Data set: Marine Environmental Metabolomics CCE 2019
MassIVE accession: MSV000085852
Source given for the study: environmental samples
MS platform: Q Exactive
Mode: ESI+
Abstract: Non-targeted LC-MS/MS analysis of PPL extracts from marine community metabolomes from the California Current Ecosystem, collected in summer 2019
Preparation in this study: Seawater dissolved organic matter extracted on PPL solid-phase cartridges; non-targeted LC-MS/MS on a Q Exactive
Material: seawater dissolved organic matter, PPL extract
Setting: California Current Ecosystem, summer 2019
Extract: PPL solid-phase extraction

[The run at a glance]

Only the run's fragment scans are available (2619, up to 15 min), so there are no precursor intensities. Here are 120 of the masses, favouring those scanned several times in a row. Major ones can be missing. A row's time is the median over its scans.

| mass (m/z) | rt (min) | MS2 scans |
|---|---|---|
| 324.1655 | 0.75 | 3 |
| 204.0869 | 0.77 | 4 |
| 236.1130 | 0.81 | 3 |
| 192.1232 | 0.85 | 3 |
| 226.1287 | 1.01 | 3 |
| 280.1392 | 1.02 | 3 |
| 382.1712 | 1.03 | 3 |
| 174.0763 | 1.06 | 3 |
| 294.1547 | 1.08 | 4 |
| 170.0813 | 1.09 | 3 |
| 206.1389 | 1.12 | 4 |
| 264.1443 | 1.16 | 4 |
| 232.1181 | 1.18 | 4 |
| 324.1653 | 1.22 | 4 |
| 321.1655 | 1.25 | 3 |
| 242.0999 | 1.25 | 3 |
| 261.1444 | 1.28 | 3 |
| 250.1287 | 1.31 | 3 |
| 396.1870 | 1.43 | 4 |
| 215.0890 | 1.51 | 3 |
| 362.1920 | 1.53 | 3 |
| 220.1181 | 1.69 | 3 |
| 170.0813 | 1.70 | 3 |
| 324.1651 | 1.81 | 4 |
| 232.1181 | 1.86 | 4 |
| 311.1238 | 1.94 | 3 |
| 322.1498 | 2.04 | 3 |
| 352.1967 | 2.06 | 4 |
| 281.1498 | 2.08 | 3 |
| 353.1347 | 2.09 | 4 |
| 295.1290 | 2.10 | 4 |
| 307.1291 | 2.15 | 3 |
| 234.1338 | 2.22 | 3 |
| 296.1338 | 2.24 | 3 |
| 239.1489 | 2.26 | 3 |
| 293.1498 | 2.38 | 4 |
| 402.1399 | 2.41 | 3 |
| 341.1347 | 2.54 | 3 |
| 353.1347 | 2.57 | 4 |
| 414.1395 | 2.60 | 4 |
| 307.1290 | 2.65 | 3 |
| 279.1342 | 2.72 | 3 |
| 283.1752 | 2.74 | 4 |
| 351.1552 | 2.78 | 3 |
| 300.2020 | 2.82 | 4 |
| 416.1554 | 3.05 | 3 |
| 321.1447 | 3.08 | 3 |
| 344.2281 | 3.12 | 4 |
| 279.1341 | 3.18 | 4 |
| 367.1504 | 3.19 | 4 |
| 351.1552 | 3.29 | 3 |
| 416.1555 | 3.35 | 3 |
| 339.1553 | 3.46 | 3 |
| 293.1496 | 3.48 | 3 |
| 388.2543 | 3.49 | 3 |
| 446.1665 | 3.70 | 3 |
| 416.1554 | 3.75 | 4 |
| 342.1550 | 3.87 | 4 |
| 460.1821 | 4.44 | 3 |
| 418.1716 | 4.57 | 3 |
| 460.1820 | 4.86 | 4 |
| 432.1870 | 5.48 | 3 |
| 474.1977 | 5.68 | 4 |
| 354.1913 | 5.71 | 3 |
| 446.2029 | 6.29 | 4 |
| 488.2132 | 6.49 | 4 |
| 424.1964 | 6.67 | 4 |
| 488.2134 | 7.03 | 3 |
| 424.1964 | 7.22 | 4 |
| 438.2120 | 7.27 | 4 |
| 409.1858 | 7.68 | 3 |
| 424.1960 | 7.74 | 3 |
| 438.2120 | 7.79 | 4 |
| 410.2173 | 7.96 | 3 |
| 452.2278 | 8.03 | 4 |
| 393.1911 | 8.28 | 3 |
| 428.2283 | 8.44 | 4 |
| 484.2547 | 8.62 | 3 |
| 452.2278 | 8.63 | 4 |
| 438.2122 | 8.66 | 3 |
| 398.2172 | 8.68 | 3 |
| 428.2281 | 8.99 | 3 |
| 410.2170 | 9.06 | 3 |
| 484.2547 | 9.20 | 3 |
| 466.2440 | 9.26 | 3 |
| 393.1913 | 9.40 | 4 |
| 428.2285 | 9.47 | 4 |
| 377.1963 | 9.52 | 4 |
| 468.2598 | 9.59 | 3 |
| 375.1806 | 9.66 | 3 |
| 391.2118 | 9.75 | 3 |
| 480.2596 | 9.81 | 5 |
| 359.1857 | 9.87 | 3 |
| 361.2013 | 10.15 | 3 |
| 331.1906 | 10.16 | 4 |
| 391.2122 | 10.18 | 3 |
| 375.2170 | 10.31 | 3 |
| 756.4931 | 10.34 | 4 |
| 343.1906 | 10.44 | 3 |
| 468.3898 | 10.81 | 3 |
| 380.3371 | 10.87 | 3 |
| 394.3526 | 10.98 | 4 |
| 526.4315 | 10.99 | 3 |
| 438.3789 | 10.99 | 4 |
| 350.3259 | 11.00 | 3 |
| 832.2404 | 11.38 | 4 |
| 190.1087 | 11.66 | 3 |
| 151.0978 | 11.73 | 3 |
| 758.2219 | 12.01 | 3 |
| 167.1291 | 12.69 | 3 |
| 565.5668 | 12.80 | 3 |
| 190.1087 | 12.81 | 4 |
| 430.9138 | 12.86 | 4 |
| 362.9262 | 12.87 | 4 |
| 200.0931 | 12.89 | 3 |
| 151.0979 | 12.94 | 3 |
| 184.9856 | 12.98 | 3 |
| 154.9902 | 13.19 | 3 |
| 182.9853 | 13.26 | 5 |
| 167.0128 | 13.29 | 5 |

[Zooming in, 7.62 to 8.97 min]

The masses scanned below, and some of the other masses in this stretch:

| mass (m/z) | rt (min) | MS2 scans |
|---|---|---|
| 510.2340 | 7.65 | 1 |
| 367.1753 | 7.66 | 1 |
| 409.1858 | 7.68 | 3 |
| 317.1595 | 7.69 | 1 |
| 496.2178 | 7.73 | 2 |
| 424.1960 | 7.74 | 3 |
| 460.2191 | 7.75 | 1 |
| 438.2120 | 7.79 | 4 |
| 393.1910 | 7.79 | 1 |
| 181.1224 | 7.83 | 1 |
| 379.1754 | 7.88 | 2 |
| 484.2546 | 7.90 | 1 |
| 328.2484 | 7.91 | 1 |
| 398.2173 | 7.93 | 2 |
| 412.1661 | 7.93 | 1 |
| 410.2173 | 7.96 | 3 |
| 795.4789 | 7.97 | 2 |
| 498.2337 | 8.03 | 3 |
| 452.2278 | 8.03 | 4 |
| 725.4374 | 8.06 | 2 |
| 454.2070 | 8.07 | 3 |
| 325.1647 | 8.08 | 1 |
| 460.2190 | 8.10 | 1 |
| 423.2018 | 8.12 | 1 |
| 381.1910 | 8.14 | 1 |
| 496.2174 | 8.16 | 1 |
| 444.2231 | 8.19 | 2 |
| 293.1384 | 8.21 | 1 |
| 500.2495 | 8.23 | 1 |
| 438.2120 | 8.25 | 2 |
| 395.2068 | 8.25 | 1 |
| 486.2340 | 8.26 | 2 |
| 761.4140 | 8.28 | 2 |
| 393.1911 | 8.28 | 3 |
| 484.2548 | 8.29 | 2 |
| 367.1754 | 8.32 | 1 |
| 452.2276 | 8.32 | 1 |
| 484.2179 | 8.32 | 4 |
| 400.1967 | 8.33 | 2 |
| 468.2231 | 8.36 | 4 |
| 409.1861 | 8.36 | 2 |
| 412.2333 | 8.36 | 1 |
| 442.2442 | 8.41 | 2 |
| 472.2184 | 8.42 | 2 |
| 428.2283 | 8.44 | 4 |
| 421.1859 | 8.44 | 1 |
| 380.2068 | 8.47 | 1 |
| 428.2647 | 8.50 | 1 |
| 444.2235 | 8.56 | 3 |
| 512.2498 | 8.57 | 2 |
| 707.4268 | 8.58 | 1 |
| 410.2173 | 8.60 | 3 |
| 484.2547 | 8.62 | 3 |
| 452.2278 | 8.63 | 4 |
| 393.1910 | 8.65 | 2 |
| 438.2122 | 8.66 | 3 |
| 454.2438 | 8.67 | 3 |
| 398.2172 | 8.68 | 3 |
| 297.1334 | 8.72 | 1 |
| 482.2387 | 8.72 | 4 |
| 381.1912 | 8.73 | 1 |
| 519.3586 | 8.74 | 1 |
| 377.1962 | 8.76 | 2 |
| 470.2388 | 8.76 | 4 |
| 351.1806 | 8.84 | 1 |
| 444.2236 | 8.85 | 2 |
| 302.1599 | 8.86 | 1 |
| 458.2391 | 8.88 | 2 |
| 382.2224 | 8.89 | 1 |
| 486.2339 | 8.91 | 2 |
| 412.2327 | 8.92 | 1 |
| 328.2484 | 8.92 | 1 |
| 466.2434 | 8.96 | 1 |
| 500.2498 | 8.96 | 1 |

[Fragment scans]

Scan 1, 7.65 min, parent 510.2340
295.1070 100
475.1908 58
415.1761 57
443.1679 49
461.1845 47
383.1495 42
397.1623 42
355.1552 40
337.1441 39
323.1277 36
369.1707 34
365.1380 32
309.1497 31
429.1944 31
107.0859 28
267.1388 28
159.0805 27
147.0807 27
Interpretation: Composition C25H36NO10+; not identified further.
Fragment ions:
  107.0859 C8H11+
  147.0807 C10H11O+
  159.0805 C11H11O+
  267.1388 C18H19O2+
  295.1070 C14H17NO6+•
  369.1707 C22H25O5+
  383.1495 C22H23O6+
  415.1761 C23H27O7+

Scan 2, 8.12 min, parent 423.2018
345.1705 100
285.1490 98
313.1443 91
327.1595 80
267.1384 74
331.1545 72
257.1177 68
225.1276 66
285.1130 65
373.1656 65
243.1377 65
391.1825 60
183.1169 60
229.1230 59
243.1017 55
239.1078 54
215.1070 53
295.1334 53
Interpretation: Likely formula C22H30O8 ([M+H]+, ion C22H31O8+).
Fragment ions:
  183.1169 C14H15+
  215.1070 C14H15O2+
  225.1276 C16H17O+
  229.1230 C15H17O2+
  243.1017 C15H15O3+
  257.1177 C16H17O3+
  285.1490 C18H21O3+
  295.1334 C19H19O3+
  313.1443 C19H21O4+
  327.1595 C20H23O4+
  331.1545 C19H23O5+ loss of C3H8O3
  345.1705 C20H25O5+ loss of C2H6O3
  373.1656 C21H25O6+

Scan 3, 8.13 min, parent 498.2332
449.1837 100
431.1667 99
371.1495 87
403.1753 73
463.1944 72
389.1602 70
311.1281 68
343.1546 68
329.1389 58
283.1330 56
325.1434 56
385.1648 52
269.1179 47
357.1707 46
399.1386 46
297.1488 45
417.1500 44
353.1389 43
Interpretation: Likely formula C24H32O10 ([M+NH4]+, ion C24H36NO10+).
Fragment ions:
  269.1179 C17H17O3+
  353.1389 C21H21O5+
  357.1707 C21H25O5+
  371.1495 C21H23O6+
  385.1648 C22H25O6+
  389.1602 C21H25O7+
  403.1753 C22H27O7+
  449.1837 C23H29O9+

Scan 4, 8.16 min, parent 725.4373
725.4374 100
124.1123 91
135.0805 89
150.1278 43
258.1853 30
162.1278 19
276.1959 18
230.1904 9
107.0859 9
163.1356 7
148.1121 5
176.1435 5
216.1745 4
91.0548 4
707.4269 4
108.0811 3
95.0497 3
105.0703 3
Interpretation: Fragments with one fitting formula: 162.1278 C11H16N+, 150.1278 C10H16N+, 148.1121 C10H14N+, 124.1123 C8H14N+, 107.0859 C8H11+. Tentative formulas, best first: C41H61N2O9+ 0.48. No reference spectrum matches.

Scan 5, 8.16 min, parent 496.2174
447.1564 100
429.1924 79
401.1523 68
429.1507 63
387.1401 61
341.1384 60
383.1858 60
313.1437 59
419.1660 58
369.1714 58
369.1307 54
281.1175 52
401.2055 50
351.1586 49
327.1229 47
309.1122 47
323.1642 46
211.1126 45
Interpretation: Composition C24H34NO10+; not identified further.

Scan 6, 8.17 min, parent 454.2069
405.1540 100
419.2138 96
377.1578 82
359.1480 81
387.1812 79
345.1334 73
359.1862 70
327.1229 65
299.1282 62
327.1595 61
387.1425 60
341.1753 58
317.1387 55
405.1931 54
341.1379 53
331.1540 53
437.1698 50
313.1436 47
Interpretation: Likely formula C22H28O9 ([M+NH4]+, ion C22H32NO9+).

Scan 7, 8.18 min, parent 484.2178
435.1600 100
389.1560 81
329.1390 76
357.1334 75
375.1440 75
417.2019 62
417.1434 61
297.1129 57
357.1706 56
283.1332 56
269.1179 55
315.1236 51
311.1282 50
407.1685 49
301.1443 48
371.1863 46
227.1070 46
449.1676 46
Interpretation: Tentative composition C23H34NO10+. This spectrum alone may not be enough to confirm it.
Fragment ions:
  227.1070 C15H15O2+
  301.1443 C18H21O4+
  357.1334 C20H21O6+
  357.1706 C21H25O5+
  371.1863 C22H27O5+
  375.1440 C20H23O7+
  417.2019 C19H31NO9+•

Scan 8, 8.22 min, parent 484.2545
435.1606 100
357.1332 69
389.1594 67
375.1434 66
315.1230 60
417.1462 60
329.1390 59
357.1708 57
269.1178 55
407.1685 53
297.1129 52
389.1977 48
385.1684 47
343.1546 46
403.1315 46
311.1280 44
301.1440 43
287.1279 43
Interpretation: Composition C24H38NO9+; not identified further. A better scan would help confirm this. Some main peaks are unassigned, so the spectrum may be mixed.

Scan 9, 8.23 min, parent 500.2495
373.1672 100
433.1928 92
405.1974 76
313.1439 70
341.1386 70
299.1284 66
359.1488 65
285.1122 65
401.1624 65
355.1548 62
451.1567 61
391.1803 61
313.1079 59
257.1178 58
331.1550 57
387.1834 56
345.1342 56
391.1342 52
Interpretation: Tentative composition C24H38NO10+.

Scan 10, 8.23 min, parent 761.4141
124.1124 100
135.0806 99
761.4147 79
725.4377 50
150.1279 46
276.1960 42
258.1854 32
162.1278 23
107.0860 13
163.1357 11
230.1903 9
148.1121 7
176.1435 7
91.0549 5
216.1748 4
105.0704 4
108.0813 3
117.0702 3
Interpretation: Precursor loses HCl to 725.4377. Fragments with one fitting formula: 162.1278 C11H16N+, 150.1279 C10H16N+, 148.1121 C10H14N+, 124.1124 C8H14N+, 107.0860 C8H11+, 91.0549 C7H7+. No confident formula. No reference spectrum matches.

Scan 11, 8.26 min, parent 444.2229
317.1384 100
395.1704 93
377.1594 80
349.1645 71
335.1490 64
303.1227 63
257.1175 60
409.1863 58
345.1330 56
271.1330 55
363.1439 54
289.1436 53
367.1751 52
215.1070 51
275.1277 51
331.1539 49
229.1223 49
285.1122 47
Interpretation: Likely formula C21H30O9 ([M+NH4]+, ion C21H34NO9+).

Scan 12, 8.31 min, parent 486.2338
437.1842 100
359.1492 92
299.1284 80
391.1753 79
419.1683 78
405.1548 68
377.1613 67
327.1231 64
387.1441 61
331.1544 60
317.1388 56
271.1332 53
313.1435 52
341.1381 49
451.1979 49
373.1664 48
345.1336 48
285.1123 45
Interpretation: Likely formula C23H32O10 ([M+NH4]+, ion C23H36NO10+).

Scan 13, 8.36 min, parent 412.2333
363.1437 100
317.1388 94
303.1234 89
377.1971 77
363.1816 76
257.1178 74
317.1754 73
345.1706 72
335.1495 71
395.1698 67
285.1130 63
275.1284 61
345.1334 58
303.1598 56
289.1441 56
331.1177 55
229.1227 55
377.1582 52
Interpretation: Likely formula C21H30O7 ([M+NH4]+, ion C21H34NO7+).
Fragment ions:
  303.1598 C18H23O4+
  317.1388 C18H21O5+
  317.1754 C19H25O4+
  335.1495 C18H23O6+
  345.1706 C20H25O5+
  363.1816 C20H27O6+
  377.1971 C21H29O6+ loss of H2O + NH3

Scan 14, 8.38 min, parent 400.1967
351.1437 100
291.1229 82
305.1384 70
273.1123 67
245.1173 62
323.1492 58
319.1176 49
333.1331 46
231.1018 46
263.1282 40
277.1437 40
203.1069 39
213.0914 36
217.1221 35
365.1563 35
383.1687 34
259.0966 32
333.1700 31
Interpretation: Likely formula C19H26O8 ([M+NH4]+, ion C19H30NO8+).
Fragment ions:
  203.1069 C13H15O2+
  213.0914 C14H13O2+
  263.1282 C15H19O4+
  273.1123 C16H17O4+
  277.1437 C16H21O4+
  291.1229 C16H19O5+
  305.1384 C17H21O5+
  319.1176 C17H19O6+
  323.1492 C17H23O6+ loss of C2H7NO2

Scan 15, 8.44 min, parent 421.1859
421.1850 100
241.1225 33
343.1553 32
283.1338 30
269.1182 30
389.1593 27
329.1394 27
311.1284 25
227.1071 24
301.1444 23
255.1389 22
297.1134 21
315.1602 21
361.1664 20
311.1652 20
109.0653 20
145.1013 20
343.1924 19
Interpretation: Likely formula C22H28O8 ([M+H]+, ion C22H29O8+).
Fragment ions:
  109.0653 C7H9O+
  145.1013 C11H13+
  227.1071 C15H15O2+
  241.1225 C16H17O2+
  255.1389 C17H19O2+
  269.1182 C17H17O3+
  283.1338 C18H19O3+
  301.1444 C18H21O4+
  311.1284 C19H19O4+
  311.1652 C20H23O3+
  315.1602 C19H23O4+
  329.1394 C19H21O5+ loss of C3H8O3
  343.1553 C20H23O5+ loss of C2H6O3
  343.1924 C21H27O4+ loss of CH2O4
  361.1664 C20H25O6+ loss of C2H4O2
  421.1850 C22H29O8+ precursor

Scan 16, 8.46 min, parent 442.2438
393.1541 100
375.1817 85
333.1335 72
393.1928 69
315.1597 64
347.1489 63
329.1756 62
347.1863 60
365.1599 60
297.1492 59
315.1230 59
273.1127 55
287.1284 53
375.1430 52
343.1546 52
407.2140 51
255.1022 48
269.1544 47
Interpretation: Likely formula C22H32O8 ([M+NH4]+, ion C22H36NO8+). Some main peaks are unassigned, so the spectrum may be mixed.

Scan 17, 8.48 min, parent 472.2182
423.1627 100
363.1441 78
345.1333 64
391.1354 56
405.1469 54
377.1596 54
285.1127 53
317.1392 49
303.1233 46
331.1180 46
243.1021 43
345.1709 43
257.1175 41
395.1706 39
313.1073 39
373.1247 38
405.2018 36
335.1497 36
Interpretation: Composition C22H34NO10+; not identified further.
Fragment ions:
  243.1021 C15H15O3+
  257.1175 C16H17O3+
  335.1497 C18H23O6+
  345.1333 C19H21O6+
  345.1709 C20H25O5+
  363.1441 C19H23O7+
  377.1596 C20H25O7+
  395.1706 C20H27O8+ loss of C2H7NO2
  405.2018 C18H31NO9+•

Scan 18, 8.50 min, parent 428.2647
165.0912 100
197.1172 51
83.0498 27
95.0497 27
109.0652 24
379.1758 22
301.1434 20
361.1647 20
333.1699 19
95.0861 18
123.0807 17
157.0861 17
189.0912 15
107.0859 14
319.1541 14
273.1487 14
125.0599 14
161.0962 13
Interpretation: Likely formula C22H37NO7 ([M+H]+, ion C22H38NO7+).
Fragment ions:
  83.0498 C5H7O+
  95.0497 C6H7O+
  95.0861 C7H11+
  107.0859 C8H11+
  109.0652 C7H9O+
  123.0807 C8H11O+
  125.0599 C7H9O2+
  157.0861 C8H13O3+
  161.0962 C11H13O+
  165.0912 C10H13O2+
  189.0912 C12H13O2+
  197.1172 C11H17O3+
  333.1699 C19H25O5+

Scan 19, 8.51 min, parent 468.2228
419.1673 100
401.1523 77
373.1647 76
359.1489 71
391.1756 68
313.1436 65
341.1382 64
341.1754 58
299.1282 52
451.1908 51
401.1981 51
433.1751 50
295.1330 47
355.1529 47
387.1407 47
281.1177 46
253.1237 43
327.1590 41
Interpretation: Composition C23H34NO9+; not identified further.

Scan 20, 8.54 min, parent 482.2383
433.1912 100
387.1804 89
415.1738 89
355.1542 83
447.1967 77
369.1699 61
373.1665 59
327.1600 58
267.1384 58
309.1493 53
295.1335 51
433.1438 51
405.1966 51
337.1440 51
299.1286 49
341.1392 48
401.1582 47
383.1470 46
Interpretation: Likely formula C24H32O9 ([M+NH4]+, ion C24H36NO9+).

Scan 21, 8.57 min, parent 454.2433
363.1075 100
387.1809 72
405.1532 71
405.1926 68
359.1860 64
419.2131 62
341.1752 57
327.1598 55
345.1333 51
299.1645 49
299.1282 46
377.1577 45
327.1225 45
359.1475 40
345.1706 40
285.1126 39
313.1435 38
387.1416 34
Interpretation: Composition C23H36NO8+; not identified further. A better scan would help confirm this. Some main peaks are unassigned, so the spectrum may be mixed.

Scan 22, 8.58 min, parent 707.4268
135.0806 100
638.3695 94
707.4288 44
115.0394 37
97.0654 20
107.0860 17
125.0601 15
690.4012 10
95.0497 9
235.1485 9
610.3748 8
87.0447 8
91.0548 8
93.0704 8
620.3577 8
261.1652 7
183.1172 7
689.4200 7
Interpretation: Precursor loses NH3 to 690.4012. Tentative formulas, best first: C41H59N2O8+ 0.60. Top candidate: [M+H]+ of C41H58N2O8. If C41H59N2O8+: peaks explained: 690.4012 C41H56NO8+, 689.4200 C41H57N2O7+, 638.3695 C37H52NO8+, 610.3748 C36H52NO7+, 261.1652 C20H21+, 235.1485 C18H19+, 183.1172 C14H15+, 135.0806 C9H11O+, 125.0601 C7H9O2+, 115.0394 C5H7O3+, 107.0860 C8H11+, 97.0654 C6H9O+, 95.0497 C6H7O+, 93.0704 C7H9+, 91.0548 C7H7+, 87.0447 C4H7O2+. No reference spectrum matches.

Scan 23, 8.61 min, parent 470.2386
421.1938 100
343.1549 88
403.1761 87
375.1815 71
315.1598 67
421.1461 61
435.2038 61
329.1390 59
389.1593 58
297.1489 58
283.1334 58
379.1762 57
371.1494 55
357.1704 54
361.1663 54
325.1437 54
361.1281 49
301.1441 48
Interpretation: Likely formula C23H32O9 ([M+NH4]+, ion C23H36NO9+).

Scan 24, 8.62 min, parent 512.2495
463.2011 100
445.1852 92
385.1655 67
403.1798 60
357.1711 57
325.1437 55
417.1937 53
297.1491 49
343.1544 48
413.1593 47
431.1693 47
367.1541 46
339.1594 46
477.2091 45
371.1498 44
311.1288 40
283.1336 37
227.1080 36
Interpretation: Likely formula C25H34O10 ([M+NH4]+, ion C25H38NO10+).

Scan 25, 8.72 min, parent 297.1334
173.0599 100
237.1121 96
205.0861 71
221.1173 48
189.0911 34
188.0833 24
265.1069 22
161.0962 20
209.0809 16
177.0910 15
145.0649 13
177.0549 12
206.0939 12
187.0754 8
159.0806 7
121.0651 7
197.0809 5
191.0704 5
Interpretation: Likely formula C15H20O6 ([M+H]+, ion C15H21O6+).
Fragment ions:
  121.0651 C8H9O+
  145.0649 C10H9O+
  159.0806 C11H11O+
  161.0962 C11H13O+
  177.0549 C10H9O3+
  177.0910 C11H13O2+
  187.0754 C12H11O2+
  188.0833 C12H12O2+•
  189.0911 C12H13O2+
  191.0704 C11H11O3+
  197.0809 C10H13O4+
  205.0861 C12H13O3+ loss of C3H8O3
  206.0939 C12H14O3+•
  209.0809 C11H13O4+ loss of C4H8O2
  221.1173 C13H17O3+ loss of C2H4O3
  237.1121 C13H17O4+ loss of C2H4O2

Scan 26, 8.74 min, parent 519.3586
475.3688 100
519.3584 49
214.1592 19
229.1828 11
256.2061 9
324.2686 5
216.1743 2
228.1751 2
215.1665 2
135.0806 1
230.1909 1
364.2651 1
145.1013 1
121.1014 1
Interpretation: Likely formula C33H46N2O3 ([M+H]+, ion C33H47N2O3+).
Fragment ions:
  214.1592 C15H20N+
  229.1828 C16H23N+•
  256.2061 C18H26N+
  324.2686 C23H34N+
  475.3688 C32H47N2O+ loss of CO2
  519.3584 C33H47N2O3+ precursor

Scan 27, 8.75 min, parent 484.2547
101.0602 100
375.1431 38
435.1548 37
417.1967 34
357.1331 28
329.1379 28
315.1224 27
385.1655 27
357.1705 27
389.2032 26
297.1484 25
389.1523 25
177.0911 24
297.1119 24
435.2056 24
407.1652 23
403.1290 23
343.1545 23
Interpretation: Composition C24H38NO9+; not identified further. A better scan would help confirm this. Some main peaks are unassigned, so the spectrum may be mixed.

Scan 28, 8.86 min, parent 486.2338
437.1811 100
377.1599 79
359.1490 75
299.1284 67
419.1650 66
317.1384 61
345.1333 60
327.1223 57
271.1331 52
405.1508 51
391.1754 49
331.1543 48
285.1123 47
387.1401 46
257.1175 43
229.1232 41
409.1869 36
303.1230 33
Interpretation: Likely formula C23H32O10 ([M+NH4]+, ion C23H36NO10+).
Fragment ions:
  229.1232 C15H17O2+
  257.1175 C16H17O3+
  359.1490 C20H23O6+
  377.1599 C20H25O7+
  391.1754 C21H27O7+
  409.1869 C21H29O8+ loss of C2H7NO2
  437.1811 C22H29O9+

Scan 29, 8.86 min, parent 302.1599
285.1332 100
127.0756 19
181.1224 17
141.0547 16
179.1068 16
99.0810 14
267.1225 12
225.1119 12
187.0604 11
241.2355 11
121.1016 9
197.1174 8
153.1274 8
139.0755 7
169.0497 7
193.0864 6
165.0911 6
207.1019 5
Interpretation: Likely formula C14H20O6 ([M+NH4]+, ion C14H24NO6+).

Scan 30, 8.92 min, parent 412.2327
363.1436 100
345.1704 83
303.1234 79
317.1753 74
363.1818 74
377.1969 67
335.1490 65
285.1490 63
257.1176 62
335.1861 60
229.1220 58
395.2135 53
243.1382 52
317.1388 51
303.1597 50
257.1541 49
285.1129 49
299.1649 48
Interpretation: Likely formula C21H30O7 ([M+NH4]+, ion C21H34NO7+).
Fragment ions:
  285.1490 C18H21O3+
  299.1649 C19H23O3+
  303.1597 C18H23O4+
  317.1388 C18H21O5+
  317.1753 C19H25O4+
  335.1490 C18H23O6+
  335.1861 C19H27O5+ loss of C2H7NO2
  345.1704 C20H25O5+
  363.1818 C20H27O6+
  377.1969 C21H29O6+ loss of H2O + NH3

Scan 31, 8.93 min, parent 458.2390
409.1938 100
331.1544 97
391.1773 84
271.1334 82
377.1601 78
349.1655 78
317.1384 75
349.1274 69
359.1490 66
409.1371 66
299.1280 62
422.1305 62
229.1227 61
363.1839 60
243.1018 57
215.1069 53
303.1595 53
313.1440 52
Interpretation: Probably not a sample metabolite as such: calcium adduct ion, CaC17H39N4O6Na+.

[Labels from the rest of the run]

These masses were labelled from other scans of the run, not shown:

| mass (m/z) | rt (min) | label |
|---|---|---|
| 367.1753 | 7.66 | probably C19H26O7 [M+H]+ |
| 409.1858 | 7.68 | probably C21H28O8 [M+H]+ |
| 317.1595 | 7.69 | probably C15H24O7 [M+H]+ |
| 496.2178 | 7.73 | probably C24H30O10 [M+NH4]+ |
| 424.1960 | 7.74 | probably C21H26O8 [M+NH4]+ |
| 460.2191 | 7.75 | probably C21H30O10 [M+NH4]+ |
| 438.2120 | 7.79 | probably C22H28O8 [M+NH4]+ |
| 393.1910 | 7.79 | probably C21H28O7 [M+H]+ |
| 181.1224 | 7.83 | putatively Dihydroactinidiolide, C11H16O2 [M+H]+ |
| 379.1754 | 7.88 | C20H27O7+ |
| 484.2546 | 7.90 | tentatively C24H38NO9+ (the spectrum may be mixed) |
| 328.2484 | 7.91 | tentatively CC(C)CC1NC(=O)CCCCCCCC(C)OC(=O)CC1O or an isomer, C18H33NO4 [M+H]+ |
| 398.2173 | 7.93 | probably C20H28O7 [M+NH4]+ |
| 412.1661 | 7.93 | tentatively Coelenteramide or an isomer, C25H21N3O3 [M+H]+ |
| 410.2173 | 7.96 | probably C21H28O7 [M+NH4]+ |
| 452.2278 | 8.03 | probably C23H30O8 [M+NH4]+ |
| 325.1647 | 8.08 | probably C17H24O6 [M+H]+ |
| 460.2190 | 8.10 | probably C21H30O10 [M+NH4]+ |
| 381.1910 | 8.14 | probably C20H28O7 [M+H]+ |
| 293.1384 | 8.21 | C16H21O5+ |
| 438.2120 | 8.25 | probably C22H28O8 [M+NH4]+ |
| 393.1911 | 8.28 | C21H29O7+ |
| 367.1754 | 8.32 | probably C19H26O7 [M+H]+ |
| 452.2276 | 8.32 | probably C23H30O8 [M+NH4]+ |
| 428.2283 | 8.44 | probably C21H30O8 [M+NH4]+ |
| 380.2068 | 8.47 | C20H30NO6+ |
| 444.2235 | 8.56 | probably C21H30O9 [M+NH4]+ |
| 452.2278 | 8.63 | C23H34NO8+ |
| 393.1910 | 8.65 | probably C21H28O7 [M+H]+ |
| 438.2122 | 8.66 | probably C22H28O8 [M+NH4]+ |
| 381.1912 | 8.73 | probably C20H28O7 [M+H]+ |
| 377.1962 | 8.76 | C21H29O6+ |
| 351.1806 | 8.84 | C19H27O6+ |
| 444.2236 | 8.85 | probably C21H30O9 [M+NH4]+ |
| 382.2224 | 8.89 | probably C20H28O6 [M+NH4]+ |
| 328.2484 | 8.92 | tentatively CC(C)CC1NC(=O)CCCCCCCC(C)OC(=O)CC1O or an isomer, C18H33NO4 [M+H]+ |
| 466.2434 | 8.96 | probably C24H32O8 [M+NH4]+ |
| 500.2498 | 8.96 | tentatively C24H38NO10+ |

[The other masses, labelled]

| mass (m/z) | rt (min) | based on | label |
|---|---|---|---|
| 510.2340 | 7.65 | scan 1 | C25H36NO10+ |
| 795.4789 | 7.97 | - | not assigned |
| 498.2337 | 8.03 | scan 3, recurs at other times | probably C24H32O10 [M+NH4]+ (perhaps background, or a peak's tail) |
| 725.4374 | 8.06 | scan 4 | not assigned |
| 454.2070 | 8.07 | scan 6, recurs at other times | probably C22H28O9 [M+NH4]+ (perhaps background, or a peak's tail) |
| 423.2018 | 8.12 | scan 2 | probably C22H30O8 [M+H]+ |
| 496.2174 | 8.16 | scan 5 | probably C24H34NO10+ |
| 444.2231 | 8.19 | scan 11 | probably C21H30O9 [M+NH4]+ |
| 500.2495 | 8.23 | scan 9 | tentatively C24H38NO10+ |
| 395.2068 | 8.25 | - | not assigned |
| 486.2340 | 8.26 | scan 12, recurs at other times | probably C23H32O10 [M+NH4]+ (perhaps background, or a peak's tail) |
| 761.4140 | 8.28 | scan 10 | not assigned |
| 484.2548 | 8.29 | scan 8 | probably C24H38NO9+ (the spectrum may be mixed) |
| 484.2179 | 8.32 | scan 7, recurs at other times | tentatively C23H34NO10+ (perhaps background, or a peak's tail) |
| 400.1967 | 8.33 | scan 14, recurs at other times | probably C19H26O8 [M+NH4]+ (perhaps background, or a peak's tail) |
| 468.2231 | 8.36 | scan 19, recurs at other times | probably C23H34NO9+ (perhaps background, or a peak's tail) |
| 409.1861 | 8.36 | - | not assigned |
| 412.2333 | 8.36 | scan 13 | probably C21H30O7 [M+NH4]+ |
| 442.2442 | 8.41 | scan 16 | probably C22H32O8 [M+NH4]+ (the spectrum may be mixed) |
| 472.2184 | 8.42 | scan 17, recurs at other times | C22H34NO10+ (perhaps background, or a peak's tail) |
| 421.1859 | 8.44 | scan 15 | probably C22H28O8 [M+H]+ |
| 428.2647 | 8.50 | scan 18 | probably C22H37NO7 [M+H]+ |
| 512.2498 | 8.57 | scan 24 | probably C25H34O10 [M+NH4]+ |
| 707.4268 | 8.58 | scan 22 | not assigned |
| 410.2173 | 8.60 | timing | probably [M+NH4]+ of the molecule that gives 393.1910 (C21H28O7) |
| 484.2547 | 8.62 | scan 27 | probably C24H38NO9+ (the spectrum may be mixed) |
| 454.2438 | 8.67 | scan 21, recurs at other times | probably C23H36NO8+ (the spectrum may be mixed) (perhaps background, or a peak's tail) |
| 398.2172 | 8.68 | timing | probably [M+NH4]+ of the molecule that gives 381.1912 (C20H28O7) |
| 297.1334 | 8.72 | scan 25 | probably C15H20O6 [M+H]+ |
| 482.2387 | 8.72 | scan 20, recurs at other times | probably C24H32O9 [M+NH4]+ (perhaps background, or a peak's tail) |
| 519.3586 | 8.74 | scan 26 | probably C33H46N2O3 [M+H]+ |
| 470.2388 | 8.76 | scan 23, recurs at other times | probably C23H32O9 [M+NH4]+ (perhaps background, or a peak's tail) |
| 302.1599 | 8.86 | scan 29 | probably C14H20O6 [M+NH4]+ |
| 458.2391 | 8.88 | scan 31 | probably a calcium adduct ion |
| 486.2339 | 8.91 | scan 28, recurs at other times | probably C23H32O10 [M+NH4]+ (perhaps background, or a peak's tail) |
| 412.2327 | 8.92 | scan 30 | probably C21H30O7 [M+NH4]+ |

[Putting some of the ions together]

- At 8.65 min, 2 masses probably come from one molecule, C21H28O7: 393.1910 [M+H]+ and 410.2173 [M+NH4]+.
- At 8.73 min, 2 masses probably come from one molecule, C20H28O7: 381.1912 [M+H]+ and 398.2172 [M+NH4]+.